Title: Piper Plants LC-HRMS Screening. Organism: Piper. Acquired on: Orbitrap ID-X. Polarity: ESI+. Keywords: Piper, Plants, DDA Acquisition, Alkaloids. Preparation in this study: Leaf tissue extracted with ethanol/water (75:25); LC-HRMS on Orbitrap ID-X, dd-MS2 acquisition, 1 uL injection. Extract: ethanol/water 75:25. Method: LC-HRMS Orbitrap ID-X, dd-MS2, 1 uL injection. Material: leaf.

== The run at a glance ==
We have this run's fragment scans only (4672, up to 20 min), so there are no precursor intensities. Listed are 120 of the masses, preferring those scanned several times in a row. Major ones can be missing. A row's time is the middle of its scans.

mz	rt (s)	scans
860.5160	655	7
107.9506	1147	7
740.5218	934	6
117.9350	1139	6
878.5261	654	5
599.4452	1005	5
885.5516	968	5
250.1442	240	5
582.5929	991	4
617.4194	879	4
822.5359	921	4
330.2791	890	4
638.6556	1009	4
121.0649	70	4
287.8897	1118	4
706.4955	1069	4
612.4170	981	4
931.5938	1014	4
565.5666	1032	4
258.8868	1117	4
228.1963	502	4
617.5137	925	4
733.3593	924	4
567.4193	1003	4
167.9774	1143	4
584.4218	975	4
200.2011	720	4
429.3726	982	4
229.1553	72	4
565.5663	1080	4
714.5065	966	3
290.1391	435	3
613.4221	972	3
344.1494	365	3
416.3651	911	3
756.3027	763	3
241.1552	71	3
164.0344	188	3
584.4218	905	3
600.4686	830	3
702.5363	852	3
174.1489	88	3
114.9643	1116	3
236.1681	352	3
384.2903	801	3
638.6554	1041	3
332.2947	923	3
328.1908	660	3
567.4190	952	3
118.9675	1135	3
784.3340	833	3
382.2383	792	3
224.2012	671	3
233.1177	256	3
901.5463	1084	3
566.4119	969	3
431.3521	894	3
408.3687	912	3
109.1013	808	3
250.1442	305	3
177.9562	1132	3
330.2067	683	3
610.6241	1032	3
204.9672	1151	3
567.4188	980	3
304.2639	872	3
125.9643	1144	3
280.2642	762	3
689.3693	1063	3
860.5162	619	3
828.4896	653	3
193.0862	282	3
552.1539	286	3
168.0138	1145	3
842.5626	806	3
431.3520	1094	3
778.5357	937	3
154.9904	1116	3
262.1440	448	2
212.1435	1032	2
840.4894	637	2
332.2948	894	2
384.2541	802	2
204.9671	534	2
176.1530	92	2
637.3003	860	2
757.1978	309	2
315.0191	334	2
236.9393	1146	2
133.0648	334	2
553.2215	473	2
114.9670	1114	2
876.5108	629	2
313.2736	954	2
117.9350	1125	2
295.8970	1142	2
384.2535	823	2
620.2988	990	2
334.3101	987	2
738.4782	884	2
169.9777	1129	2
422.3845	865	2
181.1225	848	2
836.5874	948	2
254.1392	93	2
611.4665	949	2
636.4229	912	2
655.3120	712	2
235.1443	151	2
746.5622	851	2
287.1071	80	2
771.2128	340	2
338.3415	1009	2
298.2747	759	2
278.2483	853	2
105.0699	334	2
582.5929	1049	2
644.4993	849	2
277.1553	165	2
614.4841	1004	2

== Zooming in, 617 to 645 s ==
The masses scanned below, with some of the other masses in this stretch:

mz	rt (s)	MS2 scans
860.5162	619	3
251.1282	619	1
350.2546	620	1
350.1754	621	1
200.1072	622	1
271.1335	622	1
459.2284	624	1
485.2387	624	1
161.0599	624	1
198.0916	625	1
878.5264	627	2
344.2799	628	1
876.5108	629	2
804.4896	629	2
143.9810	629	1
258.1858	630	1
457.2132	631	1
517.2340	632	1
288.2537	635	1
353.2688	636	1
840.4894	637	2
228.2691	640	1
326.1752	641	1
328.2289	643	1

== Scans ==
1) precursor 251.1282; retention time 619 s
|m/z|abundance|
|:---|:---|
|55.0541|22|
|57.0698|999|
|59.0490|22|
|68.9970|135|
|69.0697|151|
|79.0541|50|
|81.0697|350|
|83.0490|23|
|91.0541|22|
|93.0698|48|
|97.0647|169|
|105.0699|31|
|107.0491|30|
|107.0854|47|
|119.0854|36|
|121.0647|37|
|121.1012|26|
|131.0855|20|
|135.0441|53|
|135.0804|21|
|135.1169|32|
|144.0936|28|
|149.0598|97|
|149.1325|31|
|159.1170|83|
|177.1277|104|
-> C14H19O4+; most likely C14H18O4 as [M+H]+. No structure assigned. (p = 0.99).
Candidates for C14H18O4 [M+H]+, with the chance of each:
3,6-ditert-butylfuro[3,2-b]furan-2,5-dione, CC(C)(C)C1=C2OC(=O)C(C(C)(C)C)=C2OC1=O: 10%
1,4-ditert-butylfuro[3,4-c]furan-3,6-dione, CC(C)(C)C1=C2C(=O)OC(C(C)(C)C)=C2C(=O)O1: 7%
C=CC1(C)COC(=O)C12OC(C(C)CC)=CC2=O: 6%
something else: 77%
Peaks:
177.1277 C12H17O+ loss of C2H2O3
159.1170 C12H15+ loss of C2H4O4
149.0598 C9H9O2+
135.0441 C8H7O2+
107.0854 C8H11+
97.0647 C6H9O+
93.0698 C7H9+
81.0697 C6H9+
79.0541 C6H7+
69.0697 C5H9+
68.9970 C3HO2+
57.0698 C4H9+

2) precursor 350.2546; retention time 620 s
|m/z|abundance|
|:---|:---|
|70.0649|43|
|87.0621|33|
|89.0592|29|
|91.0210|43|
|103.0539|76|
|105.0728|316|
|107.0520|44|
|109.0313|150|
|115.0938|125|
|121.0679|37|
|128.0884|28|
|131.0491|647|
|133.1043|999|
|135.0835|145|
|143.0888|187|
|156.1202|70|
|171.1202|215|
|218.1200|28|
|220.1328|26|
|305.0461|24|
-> Small ions: 103.0539 C8H7+. Formula candidates: C18H40NOS2+ 0.18. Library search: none.

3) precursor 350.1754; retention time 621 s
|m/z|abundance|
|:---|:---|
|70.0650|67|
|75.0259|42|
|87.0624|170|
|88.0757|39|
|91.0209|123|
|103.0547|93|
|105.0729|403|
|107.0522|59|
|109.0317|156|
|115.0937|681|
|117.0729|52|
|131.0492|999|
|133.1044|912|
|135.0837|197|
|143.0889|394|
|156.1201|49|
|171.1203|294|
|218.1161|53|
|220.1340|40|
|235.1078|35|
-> Small ions: 103.0547 C8H7+, 70.0650 C4H8N+. Formula: undetermined. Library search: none.

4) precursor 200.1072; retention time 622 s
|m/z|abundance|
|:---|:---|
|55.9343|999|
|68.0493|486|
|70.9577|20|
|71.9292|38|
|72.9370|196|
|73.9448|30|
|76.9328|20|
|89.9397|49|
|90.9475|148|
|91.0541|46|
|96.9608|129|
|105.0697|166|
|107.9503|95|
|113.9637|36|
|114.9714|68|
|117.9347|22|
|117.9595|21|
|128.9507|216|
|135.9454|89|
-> C13H14NO+; most likely C13H13NO as [M+H]+. No structure assigned. Some main peaks are unassigned, so the spectrum may be mixed.

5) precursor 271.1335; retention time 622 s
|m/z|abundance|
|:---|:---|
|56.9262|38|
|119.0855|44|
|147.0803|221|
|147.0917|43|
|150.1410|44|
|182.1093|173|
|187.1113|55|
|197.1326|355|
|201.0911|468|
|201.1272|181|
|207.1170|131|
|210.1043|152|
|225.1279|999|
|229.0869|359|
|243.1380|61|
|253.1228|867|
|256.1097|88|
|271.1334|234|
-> Ion formula C17H19O3+; adduct and structure open. (p = 0.99).
Peaks:
271.1334 C17H19O3+ (precursor)
253.1228 C17H17O2+ loss of H2O
243.1380 C16H19O2+ loss of CO
225.1279 C16H17O+ loss of CH2O2
210.1043 C15H14O+•
207.1170 C16H15+ loss of CH2O2 + H2O
201.1272 C14H17O+ loss of C3H2O2
201.0911 C13H13O2+ loss of C4H6O
197.1326 C15H17+ loss of C2H2O3
187.1113 C13H15O+ loss of C4H4O2
182.1093 C14H14+•
147.0803 C10H11O+
119.0855 C9H11+

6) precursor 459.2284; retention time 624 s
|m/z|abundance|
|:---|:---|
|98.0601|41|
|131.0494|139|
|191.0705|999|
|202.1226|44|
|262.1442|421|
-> Tentative composition C28H31N2O4+. This ion alone may not settle the call. (p = 0.52).
Peaks:
262.1442 C15H20NO3+
202.1226 C13H16NO+
191.0705 C11H11O3+
131.0494 C9H7O+
98.0601 C5H8NO+

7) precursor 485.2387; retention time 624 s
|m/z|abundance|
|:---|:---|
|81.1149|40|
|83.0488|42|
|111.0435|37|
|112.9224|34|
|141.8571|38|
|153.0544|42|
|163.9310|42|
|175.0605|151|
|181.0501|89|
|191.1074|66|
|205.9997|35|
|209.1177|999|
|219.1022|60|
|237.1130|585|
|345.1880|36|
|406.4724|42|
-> Tentative composition C24H37O10+. (p = 0.57).
Peaks:
219.1022 C13H15O3+
209.1177 C12H17O3+
191.1074 C12H15O2+
181.0501 C9H9O4+
175.0605 C7H11O5+
153.0544 C8H9O3+
83.0488 C5H7O+

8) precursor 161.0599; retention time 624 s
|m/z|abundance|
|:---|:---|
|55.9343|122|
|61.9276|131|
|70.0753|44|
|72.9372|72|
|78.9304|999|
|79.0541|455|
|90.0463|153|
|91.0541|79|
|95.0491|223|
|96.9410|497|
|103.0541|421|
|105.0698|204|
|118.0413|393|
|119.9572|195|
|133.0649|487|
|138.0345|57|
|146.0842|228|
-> Ion formula C10H9O2+; adduct and structure open. (p = 1.00). Likely class: Cinnamic acids and derivatives.
Peaks:
133.0649 C9H9O+ loss of CO
118.0413 C8H6O+•
105.0698 C8H9+ loss of C2O2
103.0541 C8H7+ loss of C2H2O2
95.0491 C6H7O+ loss of C4H2O
91.0541 C7H7+ loss of C3H2O2
90.0463 C7H6+•
79.0541 C6H7+ loss of C4H2O2

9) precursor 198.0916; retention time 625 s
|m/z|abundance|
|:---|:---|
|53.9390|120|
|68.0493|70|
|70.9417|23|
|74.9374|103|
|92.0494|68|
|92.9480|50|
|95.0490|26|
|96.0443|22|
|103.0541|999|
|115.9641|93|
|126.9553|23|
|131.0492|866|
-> Ion formula C13H12NO+; adduct and structure open. (p = 0.97).
Peaks:
131.0492 C9H7O+ loss of C4H5N
103.0541 C8H7+ loss of C5H5NO
92.0494 C6H6N+
68.0493 C4H6N+

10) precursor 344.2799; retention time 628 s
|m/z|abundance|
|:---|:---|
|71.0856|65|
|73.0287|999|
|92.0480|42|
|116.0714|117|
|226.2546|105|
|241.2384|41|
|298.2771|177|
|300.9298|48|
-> Formula candidates: C19H38NO4+ 0.85. Top candidate: [M+H]+ of C19H37NO4. Under C19H38NO4+: fragments: 116.0714 C5H10NO2+, 73.0287 C3H5O2+, 71.0856 C5H11+. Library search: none.

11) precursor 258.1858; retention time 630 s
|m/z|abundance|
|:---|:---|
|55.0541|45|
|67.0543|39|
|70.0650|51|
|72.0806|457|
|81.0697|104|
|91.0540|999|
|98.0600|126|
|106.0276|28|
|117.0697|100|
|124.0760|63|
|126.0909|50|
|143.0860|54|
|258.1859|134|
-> Ion formula C17H24NO+; adduct and structure open. (p = 0.98).
Peaks:
258.1859 C17H24NO+ (precursor)
143.0860 C11H11+
126.0909 C7H12NO+
124.0760 C7H10NO+
117.0697 C9H9+
98.0600 C5H8NO+
91.0540 C7H7+
81.0697 C6H9+
72.0806 C4H10N+
70.0650 C4H8N+
55.0541 C4H7+

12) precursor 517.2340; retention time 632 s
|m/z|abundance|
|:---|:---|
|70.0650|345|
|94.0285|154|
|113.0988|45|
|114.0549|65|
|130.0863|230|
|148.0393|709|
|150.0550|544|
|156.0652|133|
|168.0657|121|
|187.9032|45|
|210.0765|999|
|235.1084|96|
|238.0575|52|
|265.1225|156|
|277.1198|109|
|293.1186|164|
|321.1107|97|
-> Formula candidates: C30H33N2O6+ 0.63. Top candidate: [M+H]+ of C30H32N2O6. Under C30H33N2O6+: assigned ions: 321.1107 C20H17O4+, 265.1225 C18H17O2+, 235.1084 C12H15N2O3+, 210.0765 C10H12NO4+, 168.0657 C8H10NO3+, 156.0652 C7H10NO3+, 150.0550 C8H8NO2+, 148.0393 C8H6NO2+, 130.0863 C6H12NO2+, 114.0549 C5H8NO2+, 94.0285 C5H4NO+, 70.0650 C4H8N+. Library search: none.

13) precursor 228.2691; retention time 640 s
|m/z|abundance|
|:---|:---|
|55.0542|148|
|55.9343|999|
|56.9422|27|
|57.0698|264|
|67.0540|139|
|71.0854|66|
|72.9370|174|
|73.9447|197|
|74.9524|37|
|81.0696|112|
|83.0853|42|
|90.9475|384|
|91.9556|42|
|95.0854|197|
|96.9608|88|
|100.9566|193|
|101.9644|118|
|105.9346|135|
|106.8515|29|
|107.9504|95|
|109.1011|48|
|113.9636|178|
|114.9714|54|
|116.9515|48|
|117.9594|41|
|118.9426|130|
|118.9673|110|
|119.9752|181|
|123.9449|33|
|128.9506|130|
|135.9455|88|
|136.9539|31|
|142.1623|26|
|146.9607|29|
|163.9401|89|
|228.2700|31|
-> C15H34N+; most likely C15H30 as [M+NH4]+. No structure assigned. Some main peaks are unassigned, so the spectrum may be mixed.

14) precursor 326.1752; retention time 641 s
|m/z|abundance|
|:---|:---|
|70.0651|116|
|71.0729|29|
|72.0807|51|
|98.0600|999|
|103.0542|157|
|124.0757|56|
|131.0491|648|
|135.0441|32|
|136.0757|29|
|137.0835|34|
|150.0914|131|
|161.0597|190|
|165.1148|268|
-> Ion formula C20H24NO3+; adduct and structure open. (p = 1.00).
Peaks:
165.1148 C10H15NO+•
161.0597 C10H9O2+
150.0914 C9H12NO+
131.0491 C9H7O+
124.0757 C7H10NO+
103.0542 C8H7+
98.0600 C5H8NO+
72.0807 C4H10N+
70.0651 C4H8N+

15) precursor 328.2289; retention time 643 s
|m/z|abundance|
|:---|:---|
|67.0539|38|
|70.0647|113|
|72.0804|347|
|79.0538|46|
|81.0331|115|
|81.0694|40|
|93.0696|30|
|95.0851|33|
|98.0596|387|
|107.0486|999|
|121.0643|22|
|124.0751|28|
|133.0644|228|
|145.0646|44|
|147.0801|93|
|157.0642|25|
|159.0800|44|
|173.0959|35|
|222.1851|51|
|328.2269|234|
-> Small ions: 107.0486 C7H7O+, 98.0596 C5H8NO+, 81.0331 C5H5O+, 72.0804 C4H10N+, 70.0647 C4H8N+. Formula: undetermined. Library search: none. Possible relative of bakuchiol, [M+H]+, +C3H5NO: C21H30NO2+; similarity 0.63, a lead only.

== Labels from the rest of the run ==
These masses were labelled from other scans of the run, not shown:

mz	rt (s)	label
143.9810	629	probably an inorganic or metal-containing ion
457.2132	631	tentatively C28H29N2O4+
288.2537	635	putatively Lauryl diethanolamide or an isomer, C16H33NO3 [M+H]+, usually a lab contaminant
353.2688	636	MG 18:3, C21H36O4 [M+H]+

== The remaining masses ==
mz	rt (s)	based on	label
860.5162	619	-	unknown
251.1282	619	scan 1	probably C14H18O4 [M+H]+
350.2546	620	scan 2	unknown
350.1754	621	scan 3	unknown
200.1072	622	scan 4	probably C13H13NO [M+H]+ (the spectrum may be mixed)
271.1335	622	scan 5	C17H19O3+
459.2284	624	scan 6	tentatively C28H31N2O4+
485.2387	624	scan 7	tentatively C24H37O10+
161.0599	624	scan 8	C10H9O2+
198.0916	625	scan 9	C13H12NO+
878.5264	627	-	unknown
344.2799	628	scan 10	unknown
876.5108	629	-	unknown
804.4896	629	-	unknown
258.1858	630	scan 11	C17H24NO+
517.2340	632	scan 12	unknown
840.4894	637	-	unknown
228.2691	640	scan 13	probably C15H30 [M+NH4]+ (the spectrum may be mixed)
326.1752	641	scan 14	C20H24NO3+
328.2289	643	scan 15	unknown